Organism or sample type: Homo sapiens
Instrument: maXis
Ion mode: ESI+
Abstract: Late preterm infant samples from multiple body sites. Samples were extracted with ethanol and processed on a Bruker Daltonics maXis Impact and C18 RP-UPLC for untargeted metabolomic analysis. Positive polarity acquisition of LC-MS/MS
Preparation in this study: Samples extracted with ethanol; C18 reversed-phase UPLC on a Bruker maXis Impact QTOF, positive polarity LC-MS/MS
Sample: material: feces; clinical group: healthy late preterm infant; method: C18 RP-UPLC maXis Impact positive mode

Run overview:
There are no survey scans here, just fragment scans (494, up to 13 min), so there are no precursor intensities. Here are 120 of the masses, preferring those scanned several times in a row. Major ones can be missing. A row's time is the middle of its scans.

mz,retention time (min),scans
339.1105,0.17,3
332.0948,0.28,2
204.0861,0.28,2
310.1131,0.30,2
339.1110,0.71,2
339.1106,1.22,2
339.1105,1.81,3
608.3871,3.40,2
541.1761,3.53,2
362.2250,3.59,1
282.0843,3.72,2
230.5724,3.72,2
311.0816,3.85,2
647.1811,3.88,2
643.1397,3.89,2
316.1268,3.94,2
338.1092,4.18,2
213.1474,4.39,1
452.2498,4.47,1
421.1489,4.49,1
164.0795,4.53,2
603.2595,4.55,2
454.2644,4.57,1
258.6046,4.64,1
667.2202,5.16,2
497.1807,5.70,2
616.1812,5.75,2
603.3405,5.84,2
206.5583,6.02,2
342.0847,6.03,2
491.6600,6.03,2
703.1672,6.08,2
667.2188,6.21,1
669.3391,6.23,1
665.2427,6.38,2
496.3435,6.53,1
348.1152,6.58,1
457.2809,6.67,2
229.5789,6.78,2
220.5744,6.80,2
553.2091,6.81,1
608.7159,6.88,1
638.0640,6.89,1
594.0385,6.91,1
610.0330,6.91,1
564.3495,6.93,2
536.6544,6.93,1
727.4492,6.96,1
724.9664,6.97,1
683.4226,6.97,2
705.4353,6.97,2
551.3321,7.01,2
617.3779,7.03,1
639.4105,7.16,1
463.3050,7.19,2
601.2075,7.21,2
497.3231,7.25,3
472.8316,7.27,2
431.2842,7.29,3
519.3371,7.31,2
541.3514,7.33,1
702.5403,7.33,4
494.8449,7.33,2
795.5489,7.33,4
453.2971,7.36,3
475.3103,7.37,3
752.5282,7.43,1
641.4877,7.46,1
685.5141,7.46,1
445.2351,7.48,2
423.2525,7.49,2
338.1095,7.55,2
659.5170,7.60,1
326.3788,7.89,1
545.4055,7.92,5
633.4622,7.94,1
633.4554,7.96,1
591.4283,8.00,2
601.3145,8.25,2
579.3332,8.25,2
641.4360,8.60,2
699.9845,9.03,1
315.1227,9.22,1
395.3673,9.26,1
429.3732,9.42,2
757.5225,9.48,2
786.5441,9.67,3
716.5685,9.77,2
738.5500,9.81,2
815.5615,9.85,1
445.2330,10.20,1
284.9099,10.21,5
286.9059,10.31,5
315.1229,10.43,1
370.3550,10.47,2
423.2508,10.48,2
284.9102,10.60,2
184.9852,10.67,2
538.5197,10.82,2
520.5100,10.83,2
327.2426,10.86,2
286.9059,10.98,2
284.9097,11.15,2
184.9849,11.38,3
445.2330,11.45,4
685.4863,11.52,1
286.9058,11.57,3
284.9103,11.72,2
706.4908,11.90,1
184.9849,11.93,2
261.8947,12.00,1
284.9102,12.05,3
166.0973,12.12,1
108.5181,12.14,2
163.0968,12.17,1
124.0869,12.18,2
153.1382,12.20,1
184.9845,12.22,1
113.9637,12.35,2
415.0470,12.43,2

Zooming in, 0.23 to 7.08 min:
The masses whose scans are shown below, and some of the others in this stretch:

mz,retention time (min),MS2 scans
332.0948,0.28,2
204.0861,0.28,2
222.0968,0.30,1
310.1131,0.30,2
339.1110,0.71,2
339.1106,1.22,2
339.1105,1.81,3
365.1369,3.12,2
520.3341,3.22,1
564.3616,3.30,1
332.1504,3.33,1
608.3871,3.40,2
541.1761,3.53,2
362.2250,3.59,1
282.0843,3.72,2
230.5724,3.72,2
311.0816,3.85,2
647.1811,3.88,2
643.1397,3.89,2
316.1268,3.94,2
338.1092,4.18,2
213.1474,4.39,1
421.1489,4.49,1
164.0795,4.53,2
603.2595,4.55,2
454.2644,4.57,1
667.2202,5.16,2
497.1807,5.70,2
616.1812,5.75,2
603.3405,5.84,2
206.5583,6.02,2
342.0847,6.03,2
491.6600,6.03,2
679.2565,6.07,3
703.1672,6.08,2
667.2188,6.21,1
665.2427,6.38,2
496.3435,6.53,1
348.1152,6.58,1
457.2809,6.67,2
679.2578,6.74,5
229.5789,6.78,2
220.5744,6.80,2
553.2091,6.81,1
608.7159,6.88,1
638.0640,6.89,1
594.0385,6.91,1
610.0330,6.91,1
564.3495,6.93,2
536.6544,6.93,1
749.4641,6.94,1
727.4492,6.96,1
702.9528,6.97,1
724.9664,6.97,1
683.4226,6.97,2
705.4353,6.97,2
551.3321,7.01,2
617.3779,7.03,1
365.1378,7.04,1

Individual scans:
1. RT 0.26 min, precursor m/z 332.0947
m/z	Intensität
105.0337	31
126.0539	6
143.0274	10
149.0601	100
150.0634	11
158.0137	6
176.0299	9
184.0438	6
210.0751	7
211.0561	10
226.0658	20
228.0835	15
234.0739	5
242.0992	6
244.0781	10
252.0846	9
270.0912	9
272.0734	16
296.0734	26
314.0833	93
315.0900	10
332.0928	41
Fragment formulas: 314.0833 C11H17NNaO8+, 244.0781 C8H15NNaO6+, 228.0835 C8H15NNaO5+, 226.0658 C8H13NNaO5+, 149.0601 C9H9O2+, 105.0337 C7H5O+. Ion C11H19NNaO9+, likely [M+Na]+ of C11H19NO9; structure open. (p = 0.97). Class: Organooxygen compounds.
Ranked candidates for C11H19NO9 [M+Na]+: N-acetylneuraminate, CC(=O)NC1C(O)CC(O)(C(=O)O)OC1C(O)C(O)CO: 0.28 | Aceneuramic acid, CC(=O)NC(C(O)CC(=O)C(=O)O)C(O)C(O)C(O)CO: 0.10 | CC(=O)N(O)C1C(O)CC(O)(C(=O)O)OC1CC(O)CO: 0.08 | CC(=O)NC1CC(O)(C(=O)O)OC(C(O)C(O)CO)C1O: 0.07 | CC(=O)NC(O)(CC(=O)C(=O)O)CC(O)C(O)C(O)CO: 0.06 | other: 0.41

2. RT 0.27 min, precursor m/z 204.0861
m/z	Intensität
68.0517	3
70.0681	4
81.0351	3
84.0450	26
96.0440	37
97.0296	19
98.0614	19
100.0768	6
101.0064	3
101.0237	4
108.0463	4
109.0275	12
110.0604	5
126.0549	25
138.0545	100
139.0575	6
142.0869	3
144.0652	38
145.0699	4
N-acetylglucosamine, C8H15NO6, [M+H-H2O]+, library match (level 2). SMILES CC(O)=NC1C(O)OC(CO)C(O)C1O Could also be N-Acetyl-D-Mannosamine (CC(O)=NC(C=O)C(O)C(O)C(O)CO).

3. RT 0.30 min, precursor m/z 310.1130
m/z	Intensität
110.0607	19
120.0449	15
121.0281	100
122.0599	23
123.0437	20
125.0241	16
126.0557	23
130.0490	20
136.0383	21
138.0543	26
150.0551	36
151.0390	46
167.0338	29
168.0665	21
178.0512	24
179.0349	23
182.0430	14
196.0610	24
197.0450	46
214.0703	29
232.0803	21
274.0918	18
Comes out with scan 1, and together they fit one molecule, C11H19NO9, as [M+Na]+ there and [M+H]+ here. So this ion is probably C11H20NO9+.

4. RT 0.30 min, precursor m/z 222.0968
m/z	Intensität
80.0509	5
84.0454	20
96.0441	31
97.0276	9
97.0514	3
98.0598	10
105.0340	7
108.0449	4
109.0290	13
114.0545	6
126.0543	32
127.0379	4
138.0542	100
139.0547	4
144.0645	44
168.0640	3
Appears at about the same time as scan 2, and together they fit one molecule, C8H15NO6, as [M+H-H2O]+ there and [M+H]+ here. The ion is then C8H16NO6+.
Ranked candidates for C8H15NO6 [M+H]+: N-acetylglucosamine, CC(=O)NC1C(O)OC(CO)C(O)C1O: 0.37 | N-Acetyl-D-Mannosamine, CC(=O)NC(C=O)C(O)C(O)C(O)CO: 0.11 | CC(=O)NC(C(=O)C(O)CO)C(O)CO: 0.04 | other: 0.48

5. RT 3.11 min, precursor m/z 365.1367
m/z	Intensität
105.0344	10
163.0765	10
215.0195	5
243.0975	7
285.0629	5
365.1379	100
Ion C20H22NaO5+, likely [M+Na]+ of C20H22O5; structure open. (p = 0.90).
Ranked candidates for C20H22O5 [M+Na]+: Di(propylene glycol) dibenzoate, CC(COCC(C)OC(=O)c1ccccc1)OC(=O)c1ccccc1: 0.28 | 2-(2-benzoyloxypropoxy)propyl benzoate, CC(COC(=O)c1ccccc1)OCC(C)OC(=O)c1ccccc1: 0.20 | 3-(3-benzoyloxypropoxy)propyl benzoate, O=C(OCCCOCCCOC(=O)c1ccccc1)c1ccccc1: 0.14 | 2-(1-benzoyloxypropan-2-yloxy)propyl benzoate, CC(COC(=O)c1ccccc1)OC(C)COC(=O)c1ccccc1: 0.07 | other: 0.31

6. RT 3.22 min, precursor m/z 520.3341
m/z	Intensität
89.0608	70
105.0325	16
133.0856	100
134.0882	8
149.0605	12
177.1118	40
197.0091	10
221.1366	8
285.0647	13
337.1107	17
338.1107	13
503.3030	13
Assigned product ions: 133.0856 C6H13O3+, 89.0608 C4H9O2+. Best structure, with high confidence: undecaethylene glycol, OCCOCCOCCOCCOCCOCCOCCOCCOCCOCCOCCO (C22H46O12, [M+NH4]+). (p = 0.93). Class: Organooxygen compounds.
Ranked candidates for C22H46O12 [M+NH4]+: undecaethylene glycol, OCCOCCOCCOCCOCCOCCOCCOCCOCCOCCOCCO: 0.93 | other: 0.07

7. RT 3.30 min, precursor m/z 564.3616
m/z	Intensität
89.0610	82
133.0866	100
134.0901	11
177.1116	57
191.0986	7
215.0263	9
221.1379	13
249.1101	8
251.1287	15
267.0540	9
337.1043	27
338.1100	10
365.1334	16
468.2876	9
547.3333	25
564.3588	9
Level 3: C24H50O13 | [M+NH4]+ | dodecaethylene glycol or isomer | OCCOCCOCCOCCOCCOCCOCCOCCOCCOCCOCCOCCO

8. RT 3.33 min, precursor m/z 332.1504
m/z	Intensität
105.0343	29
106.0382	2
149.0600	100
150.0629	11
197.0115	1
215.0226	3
Peaks explained: 149.0600 C9H9O2+, 105.0343 C7H5O+. Best structure, with high confidence: Diethylene glycol dibenzoate, O=C(OCCOCCOC(=O)c1ccccc1)c1ccccc1 (C18H18O5, [M+NH4]+). (p = 0.97).
Ranked candidates for C18H18O5 [M+NH4]+: Diethylene glycol dibenzoate, O=C(OCCOCCOC(=O)c1ccccc1)c1ccccc1: 0.97 | other: 0.03

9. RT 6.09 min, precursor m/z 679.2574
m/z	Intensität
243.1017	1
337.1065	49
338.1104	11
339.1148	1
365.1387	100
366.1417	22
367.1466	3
Candidate ion formulas, none certain: C33H43O15+ 0.30; C31H44NaO15+ 0.09. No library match.

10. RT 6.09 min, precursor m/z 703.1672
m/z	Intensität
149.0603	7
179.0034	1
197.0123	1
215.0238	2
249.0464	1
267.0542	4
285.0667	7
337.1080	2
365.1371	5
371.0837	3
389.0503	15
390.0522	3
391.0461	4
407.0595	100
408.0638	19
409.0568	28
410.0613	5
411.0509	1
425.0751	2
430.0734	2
Candidate ion formulas, none certain: C28H35N2O17S+ 0.17. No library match.

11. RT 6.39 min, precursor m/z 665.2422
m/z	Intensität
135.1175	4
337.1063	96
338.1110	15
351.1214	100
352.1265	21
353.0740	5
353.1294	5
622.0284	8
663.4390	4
Candidate ion formulas, none certain: C32H41O15+ 0.30; C30H42NaO15+ 0.11. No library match.

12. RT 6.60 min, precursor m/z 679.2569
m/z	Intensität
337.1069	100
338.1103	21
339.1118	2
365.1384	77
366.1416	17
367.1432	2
Best ion formula, uncertain: C38H40NaO10+. Another ion of the same compound would help confirm this. (p = 0.66)

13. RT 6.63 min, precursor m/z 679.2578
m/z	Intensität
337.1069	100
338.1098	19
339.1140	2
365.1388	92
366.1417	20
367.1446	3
Candidate ion formulas, none certain: C33H43O15+ 0.29. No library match.

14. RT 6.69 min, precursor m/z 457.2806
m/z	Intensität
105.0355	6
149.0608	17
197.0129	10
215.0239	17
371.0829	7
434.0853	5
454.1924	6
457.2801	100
Composition C22H42NaO8+; not identified further. Another ion of the same compound would help confirm this.

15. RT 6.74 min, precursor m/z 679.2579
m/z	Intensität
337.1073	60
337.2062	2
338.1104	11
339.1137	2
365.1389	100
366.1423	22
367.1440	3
Candidate ion formulas, none certain: C33H43O15+ 0.37. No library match.

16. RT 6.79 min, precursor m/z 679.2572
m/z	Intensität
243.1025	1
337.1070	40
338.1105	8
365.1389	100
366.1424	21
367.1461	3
Candidate ion formulas, none certain: C33H43O15+ 0.30. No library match.

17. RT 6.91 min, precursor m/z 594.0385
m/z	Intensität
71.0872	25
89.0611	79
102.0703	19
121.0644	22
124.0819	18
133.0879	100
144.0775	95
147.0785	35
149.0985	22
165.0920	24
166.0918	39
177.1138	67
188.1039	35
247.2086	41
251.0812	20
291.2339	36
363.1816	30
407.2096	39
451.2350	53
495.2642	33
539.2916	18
Fragments with one fitting formula: 89.0611 C4H9O2+, 71.0872 C5H11+. Often a marker: 89.0611 (polyethylene glycol unit); isomers are possible. No formula scored well. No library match.

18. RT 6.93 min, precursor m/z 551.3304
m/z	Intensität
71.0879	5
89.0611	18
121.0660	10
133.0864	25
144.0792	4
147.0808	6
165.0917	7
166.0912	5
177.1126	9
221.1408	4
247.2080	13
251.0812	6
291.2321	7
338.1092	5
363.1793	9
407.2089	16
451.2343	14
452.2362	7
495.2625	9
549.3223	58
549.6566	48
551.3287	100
Mass differences fit C4H8 to 495.2625. Fragments with one fitting formula: 89.0611 C4H9O2+. Often a marker: 89.0611 (polyethylene glycol unit); isomers are possible. No formula scored well. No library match.

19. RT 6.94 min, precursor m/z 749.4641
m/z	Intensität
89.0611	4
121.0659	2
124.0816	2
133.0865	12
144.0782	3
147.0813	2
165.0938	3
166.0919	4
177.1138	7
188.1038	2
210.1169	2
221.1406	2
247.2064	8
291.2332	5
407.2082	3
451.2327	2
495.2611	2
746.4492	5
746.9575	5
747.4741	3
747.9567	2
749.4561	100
Fragments with one fitting formula: 89.0611 C4H9O2+. Often a marker: 89.0611 (polyethylene glycol unit); isomers are possible. No formula scored well. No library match.

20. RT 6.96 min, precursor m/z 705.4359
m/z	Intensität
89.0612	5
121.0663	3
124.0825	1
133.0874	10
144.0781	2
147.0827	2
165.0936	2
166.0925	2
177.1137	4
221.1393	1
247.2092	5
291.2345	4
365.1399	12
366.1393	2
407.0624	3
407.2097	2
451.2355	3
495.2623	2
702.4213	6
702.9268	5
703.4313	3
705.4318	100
Fragments with one fitting formula: 89.0612 C4H9O2+. Often a marker: 89.0612 (polyethylene glycol unit); isomers are possible. No formula scored well. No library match.

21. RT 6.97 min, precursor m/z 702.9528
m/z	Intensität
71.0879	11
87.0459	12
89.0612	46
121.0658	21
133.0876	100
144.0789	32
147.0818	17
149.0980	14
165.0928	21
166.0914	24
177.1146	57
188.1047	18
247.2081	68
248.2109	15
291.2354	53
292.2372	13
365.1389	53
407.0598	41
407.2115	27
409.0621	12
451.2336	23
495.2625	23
Fragments with one fitting formula: 89.0612 C4H9O2+. Often a marker: 89.0612 (polyethylene glycol unit); isomers are possible. No formula scored well. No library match.

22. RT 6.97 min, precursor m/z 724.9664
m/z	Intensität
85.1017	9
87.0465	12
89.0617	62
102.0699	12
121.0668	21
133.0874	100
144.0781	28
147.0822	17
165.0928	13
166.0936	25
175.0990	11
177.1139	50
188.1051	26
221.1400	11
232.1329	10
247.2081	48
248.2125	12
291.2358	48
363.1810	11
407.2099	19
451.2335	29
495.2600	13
Fragments with one fitting formula: 85.1017 C6H13+. No formula scored well. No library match.

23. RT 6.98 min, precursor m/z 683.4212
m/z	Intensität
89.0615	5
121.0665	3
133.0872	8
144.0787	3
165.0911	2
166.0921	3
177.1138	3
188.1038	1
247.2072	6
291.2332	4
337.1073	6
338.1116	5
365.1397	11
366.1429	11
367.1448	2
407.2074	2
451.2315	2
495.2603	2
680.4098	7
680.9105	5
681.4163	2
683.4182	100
Fragments with one fitting formula: 89.0615 C4H9O2+. Often a marker: 89.0615 (polyethylene glycol unit); isomers are possible. No formula scored well. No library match.

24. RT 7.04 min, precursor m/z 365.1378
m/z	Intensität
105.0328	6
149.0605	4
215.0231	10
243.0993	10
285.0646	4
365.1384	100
Ion C20H22NaO5+, likely [M+Na]+ of C20H22O5; structure open. (p = 0.79). Class: Benzene and substituted derivatives. This scan alone may not settle the call.
Ranked candidates for C20H22O5 [M+Na]+: Di(propylene glycol) dibenzoate, CC(COCC(C)OC(=O)c1ccccc1)OC(=O)c1ccccc1: 0.20 | 2-(2-benzoyloxypropoxy)propyl benzoate, CC(COC(=O)c1ccccc1)OCC(C)OC(=O)c1ccccc1: 0.11 | 3-(3-benzoyloxypropoxy)propyl benzoate, O=C(OCCCOCCCOC(=O)c1ccccc1)c1ccccc1: 0.08 | other: 0.61

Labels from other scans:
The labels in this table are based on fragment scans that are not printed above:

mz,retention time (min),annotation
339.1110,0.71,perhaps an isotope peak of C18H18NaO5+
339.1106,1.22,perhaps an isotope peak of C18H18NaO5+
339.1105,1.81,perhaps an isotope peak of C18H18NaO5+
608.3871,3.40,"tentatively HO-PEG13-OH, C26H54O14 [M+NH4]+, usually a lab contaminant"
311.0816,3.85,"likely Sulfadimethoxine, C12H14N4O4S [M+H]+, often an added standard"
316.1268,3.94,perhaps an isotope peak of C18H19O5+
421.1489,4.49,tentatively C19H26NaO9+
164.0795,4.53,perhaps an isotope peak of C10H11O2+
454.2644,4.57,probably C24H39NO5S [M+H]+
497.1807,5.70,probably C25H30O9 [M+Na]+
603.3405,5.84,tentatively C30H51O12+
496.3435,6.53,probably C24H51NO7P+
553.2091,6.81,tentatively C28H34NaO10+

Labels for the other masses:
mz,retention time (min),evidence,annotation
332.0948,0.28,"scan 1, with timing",probably [M+Na]+ of the molecule that gives 310.1131 (C11H19NO9)
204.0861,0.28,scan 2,"putatively N-acetylglucosamine or an isomer, C8H15NO6 [M+H-H2O]+"
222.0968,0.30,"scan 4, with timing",probably [M+H]+ of the molecule that gives 204.0861 (putatively N-acetylglucosamine or an isomer)
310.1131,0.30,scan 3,probably C11H19NO9 [M+H]+
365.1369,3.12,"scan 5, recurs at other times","probably C20H22O5 [M+Na]+ (perhaps background, or a peak's tail)"
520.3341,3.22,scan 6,"undecaethylene glycol, C22H46O12 [M+NH4]+, usually a lab contaminant"
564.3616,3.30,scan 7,"tentatively dodecaethylene glycol or an isomer, C24H50O13 [M+NH4]+, usually a lab contaminant"
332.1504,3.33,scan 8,"Diethylene glycol dibenzoate, C18H18O5 [M+NH4]+, usually a lab contaminant"
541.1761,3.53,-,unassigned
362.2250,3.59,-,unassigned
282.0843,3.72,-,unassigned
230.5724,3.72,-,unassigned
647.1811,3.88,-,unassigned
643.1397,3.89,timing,"probably [2M+Na]+ of the molecule that gives 311.0816 (likely Sulfadimethoxine), often an added standard"
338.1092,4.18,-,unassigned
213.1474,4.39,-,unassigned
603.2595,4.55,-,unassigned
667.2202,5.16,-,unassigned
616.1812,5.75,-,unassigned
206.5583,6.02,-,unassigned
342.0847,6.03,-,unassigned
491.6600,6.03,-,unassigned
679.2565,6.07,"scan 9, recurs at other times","unassigned (perhaps background, or a peak's tail)"
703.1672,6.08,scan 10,unassigned
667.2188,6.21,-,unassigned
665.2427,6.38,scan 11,unassigned
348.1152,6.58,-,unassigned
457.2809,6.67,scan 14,probably C22H42NaO8+
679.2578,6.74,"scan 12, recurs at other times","tentatively C38H40NaO10+ (perhaps background, or a peak's tail)"
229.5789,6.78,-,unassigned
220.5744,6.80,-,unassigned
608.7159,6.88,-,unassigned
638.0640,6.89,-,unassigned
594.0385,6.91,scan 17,unassigned
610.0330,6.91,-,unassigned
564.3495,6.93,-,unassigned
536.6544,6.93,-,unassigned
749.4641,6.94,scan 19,unassigned
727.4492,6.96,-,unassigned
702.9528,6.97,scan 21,unassigned
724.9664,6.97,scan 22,unassigned
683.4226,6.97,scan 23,unassigned
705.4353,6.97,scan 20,unassigned
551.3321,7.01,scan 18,unassigned
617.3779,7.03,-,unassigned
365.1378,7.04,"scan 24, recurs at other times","probably C20H22O5 [M+Na]+ (perhaps background, or a peak's tail)"

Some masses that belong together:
- At 0.28 min, 2 masses probably come from one molecule, putatively N-acetylglucosamine or an isomer (C8H15NO6): 204.0861 [M+H-H2O]+ and 222.0968 [M+H]+.
- At 0.30 min, 2 masses probably come from one molecule, C11H19NO9: 310.1131 [M+H]+ and 332.0948 [M+Na]+.
- At 3.85 min, 2 masses probably come from one molecule, likely Sulfadimethoxine (C12H14N4O4S), often an added standard: 311.0816 [M+H]+ and 643.1397 [2M+Na]+.